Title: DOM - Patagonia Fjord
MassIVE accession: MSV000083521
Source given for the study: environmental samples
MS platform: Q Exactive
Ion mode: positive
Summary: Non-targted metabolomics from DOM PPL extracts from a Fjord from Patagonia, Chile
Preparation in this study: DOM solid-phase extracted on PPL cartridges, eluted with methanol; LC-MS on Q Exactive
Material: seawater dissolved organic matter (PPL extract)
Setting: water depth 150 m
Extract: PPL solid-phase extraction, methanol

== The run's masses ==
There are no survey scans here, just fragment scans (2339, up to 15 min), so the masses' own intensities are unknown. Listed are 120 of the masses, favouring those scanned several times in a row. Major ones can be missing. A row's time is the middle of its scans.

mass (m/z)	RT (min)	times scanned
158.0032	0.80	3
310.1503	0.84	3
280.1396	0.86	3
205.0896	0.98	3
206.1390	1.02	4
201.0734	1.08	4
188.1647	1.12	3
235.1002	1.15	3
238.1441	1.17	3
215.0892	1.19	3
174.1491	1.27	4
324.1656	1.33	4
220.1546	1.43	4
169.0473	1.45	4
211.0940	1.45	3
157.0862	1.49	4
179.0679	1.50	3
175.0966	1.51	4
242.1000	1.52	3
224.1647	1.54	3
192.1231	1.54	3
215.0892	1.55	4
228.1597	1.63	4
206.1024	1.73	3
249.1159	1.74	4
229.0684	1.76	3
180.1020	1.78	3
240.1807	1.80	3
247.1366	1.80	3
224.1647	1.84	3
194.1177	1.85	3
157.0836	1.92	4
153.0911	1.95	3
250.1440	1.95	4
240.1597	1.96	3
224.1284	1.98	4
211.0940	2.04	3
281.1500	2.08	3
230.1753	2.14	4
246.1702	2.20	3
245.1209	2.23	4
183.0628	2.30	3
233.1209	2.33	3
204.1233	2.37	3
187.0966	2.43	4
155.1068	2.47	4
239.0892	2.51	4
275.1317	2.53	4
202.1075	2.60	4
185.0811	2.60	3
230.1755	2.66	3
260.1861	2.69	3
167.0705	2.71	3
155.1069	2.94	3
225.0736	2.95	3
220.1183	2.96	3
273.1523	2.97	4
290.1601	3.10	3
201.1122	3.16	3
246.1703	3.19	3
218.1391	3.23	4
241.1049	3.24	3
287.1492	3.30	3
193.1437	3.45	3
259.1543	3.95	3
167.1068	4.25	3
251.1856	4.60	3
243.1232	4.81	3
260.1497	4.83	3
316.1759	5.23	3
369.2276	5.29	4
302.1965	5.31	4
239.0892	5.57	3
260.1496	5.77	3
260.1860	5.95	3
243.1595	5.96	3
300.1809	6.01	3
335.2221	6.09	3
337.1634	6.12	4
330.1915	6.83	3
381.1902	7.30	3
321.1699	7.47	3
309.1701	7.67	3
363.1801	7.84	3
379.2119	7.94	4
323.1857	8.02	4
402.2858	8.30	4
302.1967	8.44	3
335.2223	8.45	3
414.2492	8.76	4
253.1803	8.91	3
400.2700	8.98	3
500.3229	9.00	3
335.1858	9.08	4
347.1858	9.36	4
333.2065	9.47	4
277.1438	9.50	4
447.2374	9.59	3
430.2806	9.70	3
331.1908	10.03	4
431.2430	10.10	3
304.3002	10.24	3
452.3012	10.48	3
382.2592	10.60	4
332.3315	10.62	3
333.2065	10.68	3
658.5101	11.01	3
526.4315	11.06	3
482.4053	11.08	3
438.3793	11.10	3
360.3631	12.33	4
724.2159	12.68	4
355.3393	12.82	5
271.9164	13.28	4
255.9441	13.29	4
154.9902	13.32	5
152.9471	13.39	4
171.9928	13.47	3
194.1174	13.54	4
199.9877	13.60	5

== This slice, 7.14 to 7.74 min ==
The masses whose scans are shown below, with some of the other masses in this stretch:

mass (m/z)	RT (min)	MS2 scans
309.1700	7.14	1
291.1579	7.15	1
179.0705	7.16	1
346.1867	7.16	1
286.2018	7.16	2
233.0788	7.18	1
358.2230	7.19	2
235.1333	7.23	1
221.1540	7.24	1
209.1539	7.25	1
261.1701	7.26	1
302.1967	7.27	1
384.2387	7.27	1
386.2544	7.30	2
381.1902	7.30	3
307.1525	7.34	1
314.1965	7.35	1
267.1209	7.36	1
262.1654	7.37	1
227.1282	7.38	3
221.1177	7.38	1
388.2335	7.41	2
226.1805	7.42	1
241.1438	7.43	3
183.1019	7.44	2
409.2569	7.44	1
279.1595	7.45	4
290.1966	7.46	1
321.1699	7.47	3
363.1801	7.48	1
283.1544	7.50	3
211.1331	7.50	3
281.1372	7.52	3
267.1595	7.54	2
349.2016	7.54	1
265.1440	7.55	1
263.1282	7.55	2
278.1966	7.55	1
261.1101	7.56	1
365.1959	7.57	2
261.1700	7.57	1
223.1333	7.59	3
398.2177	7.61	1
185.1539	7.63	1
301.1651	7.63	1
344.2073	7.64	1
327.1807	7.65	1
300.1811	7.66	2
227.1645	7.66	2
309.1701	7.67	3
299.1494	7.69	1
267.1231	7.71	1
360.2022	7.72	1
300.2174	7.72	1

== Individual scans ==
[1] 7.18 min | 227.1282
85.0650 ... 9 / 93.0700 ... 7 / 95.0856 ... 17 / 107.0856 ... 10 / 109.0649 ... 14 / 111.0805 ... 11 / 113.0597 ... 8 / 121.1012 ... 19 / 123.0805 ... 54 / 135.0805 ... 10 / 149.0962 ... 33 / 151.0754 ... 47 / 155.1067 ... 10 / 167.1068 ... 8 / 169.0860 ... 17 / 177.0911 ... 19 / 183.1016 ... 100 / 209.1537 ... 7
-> Ion formula C12H19O4+; adduct and structure open.
Annotated peaks: 85.0650 = C5H9O+; 93.0700 = C7H9+; 95.0856 = C7H11+; 107.0856 = C8H11+; 109.0649 = C7H9O+; 111.0805 = C7H11O+; 113.0597 = C6H9O2+; 151.0754 = C9H11O2+ (C3H8O2 lost); 155.1067 = C9H15O2+ (C3H4O2 lost); 167.1068 = C10H15O2+ (C2H4O2 lost); 169.0860 = C9H13O3+ (C3H6O lost); 177.0911 = C11H13O2+; 183.1016 = C10H15O3+ (C2H4O lost)

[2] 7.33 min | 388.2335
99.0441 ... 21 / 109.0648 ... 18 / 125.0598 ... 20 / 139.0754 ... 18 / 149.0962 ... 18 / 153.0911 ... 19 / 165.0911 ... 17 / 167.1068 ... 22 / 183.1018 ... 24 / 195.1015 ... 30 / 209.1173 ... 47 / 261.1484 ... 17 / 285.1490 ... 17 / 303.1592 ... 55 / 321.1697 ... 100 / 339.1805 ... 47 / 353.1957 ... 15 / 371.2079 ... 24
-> C19H34NO7+; most likely C19H30O7 as [M+NH4]+. No structure assigned.
Annotated peaks: 99.0441 = C5H7O2+; 109.0648 = C7H9O+; 139.0754 = C8H11O2+; 153.0911 = C9H13O2+; 167.1068 = C10H15O2+; 183.1018 = C10H15O3+; 195.1015 = C11H15O3+; 209.1173 = C12H17O3+; 261.1484 = C16H21O3+; 285.1490 = C18H21O3+; 303.1592 = C18H23O4+; 321.1697 = C18H25O5+; 339.1805 = C18H27O6+; 353.1957 = C19H29O6+ (H2O + NH3 lost)

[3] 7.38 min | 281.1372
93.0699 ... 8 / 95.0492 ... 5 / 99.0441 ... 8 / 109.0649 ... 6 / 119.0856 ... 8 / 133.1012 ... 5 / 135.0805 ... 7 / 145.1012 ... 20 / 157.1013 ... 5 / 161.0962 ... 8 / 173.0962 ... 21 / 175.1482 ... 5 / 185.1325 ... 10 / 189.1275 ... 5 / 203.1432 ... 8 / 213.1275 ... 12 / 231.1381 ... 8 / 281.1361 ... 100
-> Low-mass fragments fit 157.1013 C12H13+, 119.0856 C9H11+, 109.0649 C7H9O+, 99.0441 C5H7O2+, 95.0492 C6H7O+, 93.0699 C7H9+.

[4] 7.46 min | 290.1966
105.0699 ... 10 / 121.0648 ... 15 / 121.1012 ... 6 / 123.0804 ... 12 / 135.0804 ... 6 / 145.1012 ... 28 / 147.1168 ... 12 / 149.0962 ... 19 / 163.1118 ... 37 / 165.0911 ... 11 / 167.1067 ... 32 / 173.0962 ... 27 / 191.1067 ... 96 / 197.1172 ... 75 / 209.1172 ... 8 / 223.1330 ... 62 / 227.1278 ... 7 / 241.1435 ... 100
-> C14H28NO5+; most likely C14H24O5 as [M+NH4]+. No structure assigned.
Possible structures for C14H24O5 [M+NH4]+ (probability): dimethyl 4-oxododecanedioate, COC(=O)CCCCCCCC(=O)CCC(=O)OC 6%; dimethyl 6-oxododecanedioate, COC(=O)CCCCCC(=O)CCCCC(=O)OC 5%; other 89%
Annotated peaks: 105.0699 = C8H9+; 147.1168 = C11H15+; 163.1118 = C11H15O+; 173.0962 = C12H13O+; 191.1067 = C12H15O2+; 197.1172 = C11H17O3+; 209.1172 = C12H17O3+; 223.1330 = C13H19O3+; 227.1278 = C12H19O4+; 241.1435 = C13H21O4+

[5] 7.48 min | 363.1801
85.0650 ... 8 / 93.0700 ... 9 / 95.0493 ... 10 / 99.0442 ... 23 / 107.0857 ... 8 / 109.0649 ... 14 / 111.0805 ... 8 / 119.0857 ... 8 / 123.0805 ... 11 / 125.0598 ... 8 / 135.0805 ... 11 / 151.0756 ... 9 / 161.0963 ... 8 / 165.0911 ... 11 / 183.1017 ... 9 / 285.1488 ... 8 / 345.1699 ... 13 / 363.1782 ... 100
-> Ion formula C20H27O6+; adduct and structure open.
Annotated peaks: 85.0650 = C5H9O+; 93.0700 = C7H9+; 95.0493 = C6H7O+; 99.0442 = C5H7O2+; 107.0857 = C8H11+; 109.0649 = C7H9O+; 111.0805 = C7H11O+; 119.0857 = C9H11+; 151.0756 = C9H11O2+; 161.0963 = C11H13O+; 183.1017 = C10H15O3+; 285.1488 = C18H21O3+ (C2H6O3 lost); 345.1699 = C20H25O5+ (H2O lost); 363.1782 = precursor

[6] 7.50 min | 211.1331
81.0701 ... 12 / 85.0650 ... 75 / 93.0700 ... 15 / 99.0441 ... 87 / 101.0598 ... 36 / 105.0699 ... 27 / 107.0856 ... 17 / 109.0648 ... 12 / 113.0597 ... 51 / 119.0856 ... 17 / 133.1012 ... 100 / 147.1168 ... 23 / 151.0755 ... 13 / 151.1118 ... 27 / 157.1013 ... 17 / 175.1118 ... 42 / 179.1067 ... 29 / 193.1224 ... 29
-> Ion formula C12H19O3+; adduct and structure open.
Annotated peaks: 81.0701 = C6H9+; 85.0650 = C5H9O+; 93.0700 = C7H9+; 99.0441 = C5H7O2+; 101.0598 = C5H9O2+; 105.0699 = C8H9+; 107.0856 = C8H11+; 109.0648 = C7H9O+; 113.0597 = C6H9O2+ (C6H10O lost); 119.0856 = C9H11+ (C3H8O3 lost); 147.1168 = C11H15+ (CH2O2 + H2O lost); 151.0755 = C9H11O2+ (C3H8O lost); 151.1118 = C10H15O+ (C2H4O2 lost); 157.1013 = C12H13+ (3 H2O lost); 175.1118 = C12H15O+ (2 H2O lost); 179.1067 = C11H15O2+ (CH4O lost); 193.1224 = C12H17O2+ (H2O lost)

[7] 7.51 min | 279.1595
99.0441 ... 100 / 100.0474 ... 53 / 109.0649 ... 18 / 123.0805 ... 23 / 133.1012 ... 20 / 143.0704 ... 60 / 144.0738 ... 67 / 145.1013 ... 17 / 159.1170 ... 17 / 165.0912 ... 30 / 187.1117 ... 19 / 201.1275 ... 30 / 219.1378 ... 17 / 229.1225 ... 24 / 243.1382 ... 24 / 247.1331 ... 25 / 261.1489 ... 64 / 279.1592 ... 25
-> C16H23O4+; most likely C16H22O4 as [M+H]+. No structure assigned.
Annotated peaks: 99.0441 = C5H7O2+; 109.0649 = C7H9O+; 143.0704 = C7H11O3+; 159.1170 = C12H15+; 187.1117 = C13H15O+ (C3H8O3 lost); 201.1275 = C14H17O+ (C2H6O3 lost); 219.1378 = C14H19O2+ (C2H4O2 lost); 229.1225 = C15H17O2+; 243.1382 = C16H19O2+ (2 H2O lost); 247.1331 = C15H19O3+ (CH4O lost); 261.1489 = C16H21O3+ (H2O lost); 279.1592 = precursor

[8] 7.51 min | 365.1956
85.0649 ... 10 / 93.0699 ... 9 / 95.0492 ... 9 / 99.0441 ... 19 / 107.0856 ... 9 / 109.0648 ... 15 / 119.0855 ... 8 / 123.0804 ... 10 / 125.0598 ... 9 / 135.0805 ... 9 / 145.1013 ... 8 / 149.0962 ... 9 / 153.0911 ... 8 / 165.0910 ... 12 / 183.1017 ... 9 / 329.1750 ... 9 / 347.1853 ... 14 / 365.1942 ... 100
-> Ion formula C20H29O6+; adduct and structure open.
Annotated peaks: 85.0649 = C5H9O+; 93.0699 = C7H9+; 95.0492 = C6H7O+; 99.0441 = C5H7O2+; 107.0856 = C8H11+; 109.0648 = C7H9O+; 119.0855 = C9H11+; 153.0911 = C9H13O2+; 183.1017 = C10H15O3+; 329.1750 = C20H25O4+ (2 H2O lost); 347.1853 = C20H27O5+ (H2O lost); 365.1942 = precursor

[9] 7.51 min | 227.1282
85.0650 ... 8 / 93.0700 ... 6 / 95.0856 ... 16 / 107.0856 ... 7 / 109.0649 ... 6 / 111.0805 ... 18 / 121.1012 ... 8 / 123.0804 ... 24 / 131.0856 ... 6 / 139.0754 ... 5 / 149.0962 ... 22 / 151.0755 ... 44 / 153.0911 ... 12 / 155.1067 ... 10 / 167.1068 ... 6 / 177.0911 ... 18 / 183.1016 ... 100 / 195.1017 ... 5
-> Ion formula C12H19O4+; adduct and structure open.
Annotated peaks: 85.0650 = C5H9O+; 93.0700 = C7H9+; 95.0856 = C7H11+; 107.0856 = C8H11+; 109.0649 = C7H9O+; 111.0805 = C7H11O+; 131.0856 = C10H11+; 139.0754 = C8H11O2+ (C4H8O2 lost); 151.0755 = C9H11O2+ (C3H8O2 lost); 153.0911 = C9H13O2+ (C3H6O2 lost); 155.1067 = C9H15O2+ (C3H4O2 lost); 167.1068 = C10H15O2+ (C2H4O2 lost); 177.0911 = C11H13O2+; 183.1016 = C10H15O3+ (C2H4O lost); 195.1017 = C11H15O3+ (CH4O lost)

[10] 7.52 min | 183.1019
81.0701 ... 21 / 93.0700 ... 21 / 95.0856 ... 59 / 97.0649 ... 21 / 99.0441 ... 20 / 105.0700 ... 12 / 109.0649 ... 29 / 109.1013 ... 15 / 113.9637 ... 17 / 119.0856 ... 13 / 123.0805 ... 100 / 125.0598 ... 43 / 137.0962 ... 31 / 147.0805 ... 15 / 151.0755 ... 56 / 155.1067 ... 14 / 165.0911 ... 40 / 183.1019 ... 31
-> Ion formula C10H15O3+; adduct and structure open.
Annotated peaks: 81.0701 = C6H9+; 93.0700 = C7H9+ (C3H6O3 lost); 95.0856 = C7H11+ (C3H4O3 lost); 97.0649 = C6H9O+ (C4H6O2 lost); 99.0441 = C5H7O2+ (C5H8O lost); 105.0700 = C8H9+ (C2H6O3 lost); 109.0649 = C7H9O+ (C3H6O2 lost); 109.1013 = C8H13+ (C2H2O3 lost); 119.0856 = C9H11+ (CH2O2 + H2O lost); 137.0962 = C9H13O+ (CH2O2 lost); 147.0805 = C10H11O+ (2 H2O lost); 151.0755 = C9H11O2+ (CH4O lost); 155.1067 = C9H15O2+ (CO lost); 183.1019 = precursor

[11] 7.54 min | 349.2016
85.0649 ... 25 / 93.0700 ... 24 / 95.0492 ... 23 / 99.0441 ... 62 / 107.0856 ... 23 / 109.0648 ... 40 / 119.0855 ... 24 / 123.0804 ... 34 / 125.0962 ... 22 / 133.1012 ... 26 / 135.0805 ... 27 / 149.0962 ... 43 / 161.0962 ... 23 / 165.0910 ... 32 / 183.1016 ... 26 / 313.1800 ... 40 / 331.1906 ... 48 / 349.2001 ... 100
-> Ion formula C20H29O5+; adduct and structure open.
Annotated peaks: 85.0649 = C5H9O+; 93.0700 = C7H9+; 95.0492 = C6H7O+; 99.0441 = C5H7O2+; 107.0856 = C8H11+; 109.0648 = C7H9O+; 119.0855 = C9H11+; 125.0962 = C8H13O+; 161.0962 = C11H13O+; 183.1016 = C10H15O3+; 313.1800 = C20H25O3+ (2 H2O lost); 331.1906 = C20H27O4+ (H2O lost); 349.2001 = precursor

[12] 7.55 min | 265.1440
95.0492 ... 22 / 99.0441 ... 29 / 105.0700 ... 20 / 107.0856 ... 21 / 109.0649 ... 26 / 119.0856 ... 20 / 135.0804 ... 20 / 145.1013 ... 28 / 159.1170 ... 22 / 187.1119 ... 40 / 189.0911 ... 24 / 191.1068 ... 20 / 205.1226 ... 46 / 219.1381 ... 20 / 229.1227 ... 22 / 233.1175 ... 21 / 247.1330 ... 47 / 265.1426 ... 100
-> Ion formula C15H21O4+; adduct and structure open.
Annotated peaks: 95.0492 = C6H7O+; 99.0441 = C5H7O2+; 105.0700 = C8H9+; 107.0856 = C8H11+; 109.0649 = C7H9O+; 119.0856 = C9H11+; 159.1170 = C12H15+; 187.1119 = C13H15O+ (C2H6O3 lost); 189.0911 = C12H13O2+ (C3H8O2 lost); 191.1068 = C12H15O2+ (C3H6O2 lost); 205.1226 = C13H17O2+ (C2H4O2 lost); 219.1381 = C14H19O2+ (CH2O2 lost); 229.1227 = C15H17O2+ (2 H2O lost); 233.1175 = C14H17O3+ (CH4O lost); 247.1330 = C15H19O3+ (H2O lost); 265.1426 = precursor

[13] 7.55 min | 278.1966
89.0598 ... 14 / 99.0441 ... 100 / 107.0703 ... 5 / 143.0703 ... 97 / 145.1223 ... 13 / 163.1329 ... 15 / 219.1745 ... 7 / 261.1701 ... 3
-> C13H28NO5+; most likely C13H24O5 as [M+NH4]+. No structure assigned.
Possible structures for C13H24O5 [M+NH4]+ (probability): 2-(2-butoxyethoxy)ethyl 4-oxopentanoate, CCCCOCCOCCOC(=O)CCC(C)=O 40%; other 60%
Annotated peaks: 89.0598 = C4H9O2+; 99.0441 = C5H7O2+; 107.0703 = C4H11O3+; 143.0703 = C7H11O3+; 145.1223 = C8H17O2+; 163.1329 = C8H19O3+

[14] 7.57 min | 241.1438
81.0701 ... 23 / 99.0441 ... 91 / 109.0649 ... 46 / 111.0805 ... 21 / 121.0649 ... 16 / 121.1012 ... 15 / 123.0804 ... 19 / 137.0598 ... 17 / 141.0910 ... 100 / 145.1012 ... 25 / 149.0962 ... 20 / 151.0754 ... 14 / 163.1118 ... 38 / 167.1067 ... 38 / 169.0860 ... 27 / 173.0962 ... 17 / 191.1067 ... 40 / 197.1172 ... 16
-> Ion formula C13H21O4+; adduct and structure open.
Annotated peaks: 81.0701 = C6H9+; 99.0441 = C5H7O2+; 109.0649 = C7H9O+; 111.0805 = C7H11O+; 137.0598 = C8H9O2+; 141.0910 = C8H13O2+; 151.0754 = C9H11O2+ (C4H10O2 lost); 163.1118 = C11H15O+ (C2H6O3 lost); 167.1067 = C10H15O2+ (C3H6O2 lost); 169.0860 = C9H13O3+ (C4H8O lost); 173.0962 = C12H13O+; 191.1067 = C12H15O2+; 197.1172 = C11H17O3+ (C2H4O lost)

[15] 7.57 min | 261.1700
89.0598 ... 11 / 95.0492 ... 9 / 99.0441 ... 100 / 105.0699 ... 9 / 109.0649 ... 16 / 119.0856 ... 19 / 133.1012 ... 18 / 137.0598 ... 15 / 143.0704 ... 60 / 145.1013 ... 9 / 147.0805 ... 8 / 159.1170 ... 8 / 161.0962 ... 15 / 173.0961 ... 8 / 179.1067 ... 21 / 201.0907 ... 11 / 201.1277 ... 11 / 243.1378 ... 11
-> Comes out with scan 13, and the two masses fit one molecule, C13H24O5, as [M+NH4]+ there and [M+H]+ here. That would make the ion C13H25O5+.
Possible structures for C13H24O5 [M+H]+ (probability): 2-(2-butoxyethoxy)ethyl 4-oxopentanoate, CCCCOCCOCCOC(=O)CCC(C)=O 29%; other 71%
Annotated peaks: 89.0598 = C4H9O2+; 95.0492 = C6H7O+; 99.0441 = C5H7O2+; 105.0699 = C8H9+; 109.0649 = C7H9O+; 119.0856 = C9H11+; 137.0598 = C8H9O2+; 143.0704 = C7H11O3+; 147.0805 = C10H11O+; 159.1170 = C12H15+; 161.0962 = C11H13O+; 173.0961 = C12H13O+; 179.1067 = C11H15O2+

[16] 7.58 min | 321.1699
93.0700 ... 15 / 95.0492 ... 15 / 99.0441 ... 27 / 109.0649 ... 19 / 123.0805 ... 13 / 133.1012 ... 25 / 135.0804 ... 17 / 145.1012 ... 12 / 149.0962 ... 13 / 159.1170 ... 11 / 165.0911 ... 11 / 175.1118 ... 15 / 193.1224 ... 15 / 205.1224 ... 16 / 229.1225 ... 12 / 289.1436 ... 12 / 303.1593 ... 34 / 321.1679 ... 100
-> Ion formula C18H25O5+; adduct and structure open.
Annotated peaks: 93.0700 = C7H9+; 95.0492 = C6H7O+; 99.0441 = C5H7O2+; 109.0649 = C7H9O+; 159.1170 = C12H15+; 175.1118 = C12H15O+; 193.1224 = C12H17O2+; 205.1224 = C13H17O2+; 229.1225 = C15H17O2+ (C3H8O3 lost); 289.1436 = C17H21O4+ (CH4O lost); 303.1593 = C18H23O4+ (H2O lost); 321.1679 = precursor

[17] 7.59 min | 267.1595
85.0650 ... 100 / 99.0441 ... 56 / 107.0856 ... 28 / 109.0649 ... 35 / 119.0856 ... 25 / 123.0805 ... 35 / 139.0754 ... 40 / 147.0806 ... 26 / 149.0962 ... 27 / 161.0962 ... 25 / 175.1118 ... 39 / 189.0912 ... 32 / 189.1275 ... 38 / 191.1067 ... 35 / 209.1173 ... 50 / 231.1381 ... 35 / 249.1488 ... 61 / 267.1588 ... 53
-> Ion formula C15H23O4+; adduct and structure open.
Annotated peaks: 85.0650 = C5H9O+; 99.0441 = C5H7O2+; 107.0856 = C8H11+; 109.0649 = C7H9O+; 119.0856 = C9H11+; 139.0754 = C8H11O2+; 147.0806 = C10H11O+; 161.0962 = C11H13O+; 175.1118 = C12H15O+ (C3H8O3 lost); 189.0912 = C12H13O2+; 189.1275 = C13H17O+ (C2H6O3 lost); 191.1067 = C12H15O2+ (C3H8O2 lost); 209.1173 = C12H17O3+ (C3H6O lost); 231.1381 = C15H19O2+ (2 H2O lost); 249.1488 = C15H21O3+ (H2O lost); 267.1588 = precursor

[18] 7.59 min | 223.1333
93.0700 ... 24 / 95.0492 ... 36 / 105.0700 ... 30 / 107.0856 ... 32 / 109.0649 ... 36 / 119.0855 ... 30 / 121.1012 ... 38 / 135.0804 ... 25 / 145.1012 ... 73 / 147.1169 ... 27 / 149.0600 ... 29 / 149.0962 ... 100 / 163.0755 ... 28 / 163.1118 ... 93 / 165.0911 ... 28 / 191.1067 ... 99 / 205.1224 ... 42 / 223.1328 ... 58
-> Level 3: related to the [M+H]+ ion of Methyl jasmonate, CCC=CCC1C(=O)CCC1CC(=O)OC, with -H2 (-2.0157 Da). Likely C13H18O3, observed as [M+H]+. Treat the relationship as a lead only.
Annotated peaks: 93.0700 = C7H9+; 95.0492 = C6H7O+; 105.0700 = C8H9+; 107.0856 = C8H11+; 109.0649 = C7H9O+; 119.0855 = C9H11+; 147.1169 = C11H15+ (C2H4O3 lost); 149.0600 = C9H9O2+ (C4H10O lost); 163.0755 = C10H11O2+ (C3H8O lost); 163.1118 = C11H15O+ (C2H4O2 lost); 191.1067 = C12H15O2+ (CH4O lost); 205.1224 = C13H17O2+ (H2O lost); 223.1328 = precursor

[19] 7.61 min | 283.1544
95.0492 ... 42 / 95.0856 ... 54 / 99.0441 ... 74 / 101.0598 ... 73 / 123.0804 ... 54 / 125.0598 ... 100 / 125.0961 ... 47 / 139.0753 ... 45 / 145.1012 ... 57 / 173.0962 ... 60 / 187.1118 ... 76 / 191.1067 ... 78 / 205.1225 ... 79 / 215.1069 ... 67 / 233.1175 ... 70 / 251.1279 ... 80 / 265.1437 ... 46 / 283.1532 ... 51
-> Ion formula C15H23O5+; adduct and structure open.
Annotated peaks: 95.0492 = C6H7O+; 95.0856 = C7H11+; 99.0441 = C5H7O2+; 101.0598 = C5H9O2+; 125.0961 = C8H13O+; 139.0753 = C8H11O2+; 173.0962 = C12H13O+; 187.1118 = C13H15O+; 191.1067 = C12H15O2+ (C3H8O3 lost); 205.1225 = C13H17O2+ (C2H6O3 lost); 215.1069 = C14H15O2+; 233.1175 = C14H17O3+; 251.1279 = C14H19O4+ (CH4O lost); 265.1437 = C15H21O4+ (H2O lost); 283.1532 = precursor

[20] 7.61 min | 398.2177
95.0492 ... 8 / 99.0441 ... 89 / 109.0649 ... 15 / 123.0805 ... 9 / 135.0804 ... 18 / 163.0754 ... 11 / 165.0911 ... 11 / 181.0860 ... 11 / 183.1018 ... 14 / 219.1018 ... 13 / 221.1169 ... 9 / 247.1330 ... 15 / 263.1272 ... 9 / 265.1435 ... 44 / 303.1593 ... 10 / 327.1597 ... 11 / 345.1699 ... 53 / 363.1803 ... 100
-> C20H32NO7+; most likely C20H28O7 as [M+NH4]+. No structure assigned.
Annotated peaks: 95.0492 = C6H7O+; 99.0441 = C5H7O2+; 109.0649 = C7H9O+; 163.0754 = C10H11O2+; 181.0860 = C10H13O3+; 183.1018 = C10H15O3+; 219.1018 = C13H15O3+; 221.1169 = C13H17O3+; 247.1330 = C15H19O3+; 263.1272 = C15H19O4+; 265.1435 = C15H21O4+; 303.1593 = C18H23O4+; 327.1597 = C20H23O4+; 345.1699 = C20H25O5+ (2 H2O + NH3 lost); 363.1803 = C20H27O6+ (H2O + NH3 lost)

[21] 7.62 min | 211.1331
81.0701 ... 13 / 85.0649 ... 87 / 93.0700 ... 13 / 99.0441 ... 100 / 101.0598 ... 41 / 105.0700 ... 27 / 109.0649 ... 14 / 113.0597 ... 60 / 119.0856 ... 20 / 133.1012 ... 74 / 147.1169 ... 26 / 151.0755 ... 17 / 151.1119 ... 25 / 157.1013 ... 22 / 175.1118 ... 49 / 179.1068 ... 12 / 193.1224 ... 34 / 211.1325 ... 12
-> Ion formula C12H19O3+; adduct and structure open.
Annotated peaks: 81.0701 = C6H9+; 85.0649 = C5H9O+; 93.0700 = C7H9+; 99.0441 = C5H7O2+; 101.0598 = C5H9O2+; 105.0700 = C8H9+; 109.0649 = C7H9O+; 113.0597 = C6H9O2+ (C6H10O lost); 119.0856 = C9H11+ (C3H8O3 lost); 147.1169 = C11H15+ (CH2O2 + H2O lost); 151.0755 = C9H11O2+ (C3H8O lost); 151.1119 = C10H15O+ (C2H4O2 lost); 157.1013 = C12H13+ (3 H2O lost); 175.1118 = C12H15O+ (2 H2O lost); 179.1068 = C11H15O2+ (CH4O lost); 193.1224 = C12H17O2+ (H2O lost); 211.1325 = precursor

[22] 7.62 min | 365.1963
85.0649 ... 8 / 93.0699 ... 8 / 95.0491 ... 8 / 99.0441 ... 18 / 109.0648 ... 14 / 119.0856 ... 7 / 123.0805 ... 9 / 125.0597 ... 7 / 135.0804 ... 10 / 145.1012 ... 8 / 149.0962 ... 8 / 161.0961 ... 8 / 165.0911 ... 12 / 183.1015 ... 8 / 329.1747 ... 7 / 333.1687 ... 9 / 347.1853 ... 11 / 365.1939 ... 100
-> Ion formula C20H29O6+; adduct and structure open.
Annotated peaks: 85.0649 = C5H9O+; 93.0699 = C7H9+; 95.0491 = C6H7O+; 99.0441 = C5H7O2+; 109.0648 = C7H9O+; 119.0856 = C9H11+; 161.0961 = C11H13O+; 183.1015 = C10H15O3+; 329.1747 = C20H25O4+ (2 H2O lost); 347.1853 = C20H27O5+ (H2O lost); 365.1939 = precursor

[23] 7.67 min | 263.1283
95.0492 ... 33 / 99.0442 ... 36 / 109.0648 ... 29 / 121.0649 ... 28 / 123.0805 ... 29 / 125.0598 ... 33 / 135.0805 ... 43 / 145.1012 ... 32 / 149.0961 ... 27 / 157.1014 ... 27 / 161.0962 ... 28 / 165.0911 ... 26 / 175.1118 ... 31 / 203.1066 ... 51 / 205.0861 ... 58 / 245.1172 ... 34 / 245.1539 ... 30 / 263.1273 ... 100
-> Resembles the [M+H-H2O]+ spectrum of artemisinin (CC1CCC2C(C)C(=O)OC3OC4(C)CCC1C32OO4, m/z 265.1434); the precursor differs by -H2. Ion formula C15H19O4+. Treat the relationship as a lead only.
Annotated peaks: 95.0492 = C6H7O+; 99.0442 = C5H7O2+; 109.0648 = C7H9O+; 157.1014 = C12H13+; 161.0962 = C11H13O+; 175.1118 = C12H15O+ (C3H4O3 lost); 203.1066 = C13H15O2+ (C2H4O2 lost); 205.0861 = C12H13O3+ (C3H6O lost); 245.1172 = C15H17O3+ (H2O lost); 263.1273 = precursor

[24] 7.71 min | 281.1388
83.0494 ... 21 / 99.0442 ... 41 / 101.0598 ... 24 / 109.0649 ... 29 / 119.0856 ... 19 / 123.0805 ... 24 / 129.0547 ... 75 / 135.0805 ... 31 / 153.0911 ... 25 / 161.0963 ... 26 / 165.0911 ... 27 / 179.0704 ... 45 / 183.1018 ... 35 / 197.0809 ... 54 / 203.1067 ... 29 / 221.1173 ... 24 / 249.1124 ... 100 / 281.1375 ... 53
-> Ion formula C15H21O5+; adduct and structure open.
Annotated peaks: 83.0494 = C5H7O+; 99.0442 = C5H7O2+; 101.0598 = C5H9O2+; 109.0649 = C7H9O+; 119.0856 = C9H11+; 129.0547 = C6H9O3+; 153.0911 = C9H13O2+; 161.0963 = C11H13O+; 179.0704 = C10H11O3+; 183.1018 = C10H15O3+ (C5H6O2 lost); 197.0809 = C10H13O4+ (C5H8O lost); 203.1067 = C13H15O2+ (C2H6O3 lost); 221.1173 = C13H17O3+ (C2H4O2 lost); 249.1124 = C14H17O4+ (CH4O lost); 281.1375 = precursor

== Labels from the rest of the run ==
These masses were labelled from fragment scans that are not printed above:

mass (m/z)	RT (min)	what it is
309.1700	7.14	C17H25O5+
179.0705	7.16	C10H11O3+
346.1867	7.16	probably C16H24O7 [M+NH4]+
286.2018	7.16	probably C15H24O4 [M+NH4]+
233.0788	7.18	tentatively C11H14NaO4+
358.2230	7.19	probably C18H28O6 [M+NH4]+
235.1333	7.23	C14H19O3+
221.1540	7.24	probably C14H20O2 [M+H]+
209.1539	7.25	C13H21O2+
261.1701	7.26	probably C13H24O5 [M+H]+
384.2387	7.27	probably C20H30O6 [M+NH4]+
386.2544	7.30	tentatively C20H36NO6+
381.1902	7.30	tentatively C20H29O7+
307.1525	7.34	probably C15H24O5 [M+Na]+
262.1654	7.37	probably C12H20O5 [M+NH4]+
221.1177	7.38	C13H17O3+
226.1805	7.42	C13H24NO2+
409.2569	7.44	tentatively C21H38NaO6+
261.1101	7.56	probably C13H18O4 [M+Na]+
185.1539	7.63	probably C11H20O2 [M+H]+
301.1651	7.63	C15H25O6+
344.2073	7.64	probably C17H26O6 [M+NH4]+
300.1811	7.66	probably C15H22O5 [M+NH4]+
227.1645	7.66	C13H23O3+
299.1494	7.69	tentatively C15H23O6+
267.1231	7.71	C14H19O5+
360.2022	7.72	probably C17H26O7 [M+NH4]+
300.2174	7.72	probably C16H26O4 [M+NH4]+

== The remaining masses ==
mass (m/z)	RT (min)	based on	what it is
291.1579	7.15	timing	probably [M+Na]+ of the molecule that gives 286.2018 (C15H24O4)
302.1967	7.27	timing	probably [M+NH4]+ of the molecule that gives 307.1525 (C15H24O5)
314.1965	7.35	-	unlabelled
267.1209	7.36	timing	probably [M+Na]+ of the molecule that gives 262.1654 (C12H20O5)
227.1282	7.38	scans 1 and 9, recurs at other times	C12H19O4+ (perhaps background, or a peak's tail)
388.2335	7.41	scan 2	probably C19H30O7 [M+NH4]+
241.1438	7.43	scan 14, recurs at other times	C13H21O4+ (perhaps background, or a peak's tail)
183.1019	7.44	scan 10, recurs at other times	C10H15O3+ (perhaps background, or a peak's tail)
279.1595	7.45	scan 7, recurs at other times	probably C16H22O4 [M+H]+ (perhaps background, or a peak's tail)
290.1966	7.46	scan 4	probably C14H24O5 [M+NH4]+
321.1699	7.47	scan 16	C18H25O5+
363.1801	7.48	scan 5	C20H27O6+
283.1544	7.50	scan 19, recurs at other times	C15H23O5+ (perhaps background, or a peak's tail)
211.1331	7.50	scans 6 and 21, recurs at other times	C12H19O3+ (perhaps background, or a peak's tail)
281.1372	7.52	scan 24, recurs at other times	C15H21O5+ (perhaps background, or a peak's tail)
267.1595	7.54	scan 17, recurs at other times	C15H23O4+ (perhaps background, or a peak's tail)
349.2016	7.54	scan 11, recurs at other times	C20H29O5+ (perhaps background, or a peak's tail)
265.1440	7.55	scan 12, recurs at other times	C15H21O4+ (perhaps background, or a peak's tail)
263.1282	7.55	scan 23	C15H19O4+
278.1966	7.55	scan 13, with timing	probably [M+NH4]+ of the molecule that gives 261.1700 (C13H24O5)
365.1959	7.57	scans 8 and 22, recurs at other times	C20H29O6+ (perhaps background, or a peak's tail)
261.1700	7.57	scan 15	probably C13H24O5 [M+H]+
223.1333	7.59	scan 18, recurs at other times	probably C13H18O3 [M+H]+ (perhaps background, or a peak's tail)
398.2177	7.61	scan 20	probably C20H28O7 [M+NH4]+
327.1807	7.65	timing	probably [M+H]+ of the molecule that gives 344.2073 (C17H26O6)
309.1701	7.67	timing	probably [M+H-H2O]+ of the molecule that gives 344.2073 (C17H26O6)

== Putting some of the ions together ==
- At 7.16 min, 2 masses probably come from one molecule, C15H24O4: 286.2018 [M+NH4]+ and 291.1579 [M+Na]+.
- At 7.34 min, 2 masses probably come from one molecule, C15H24O5: 307.1525 [M+Na]+ and 302.1967 [M+NH4]+.
- At 7.37 min, 2 masses probably come from one molecule, C12H20O5: 262.1654 [M+NH4]+ and 267.1209 [M+Na]+.
- At 7.57 min, 2 masses probably come from one molecule, C13H24O5: 261.1700 [M+H]+ and 278.1966 [M+NH4]+.
- At 7.64 min, 3 masses probably come from one molecule, C17H26O6: 344.2073 [M+NH4]+, 327.1807 [M+H]+ and 309.1701 [M+H-H2O]+.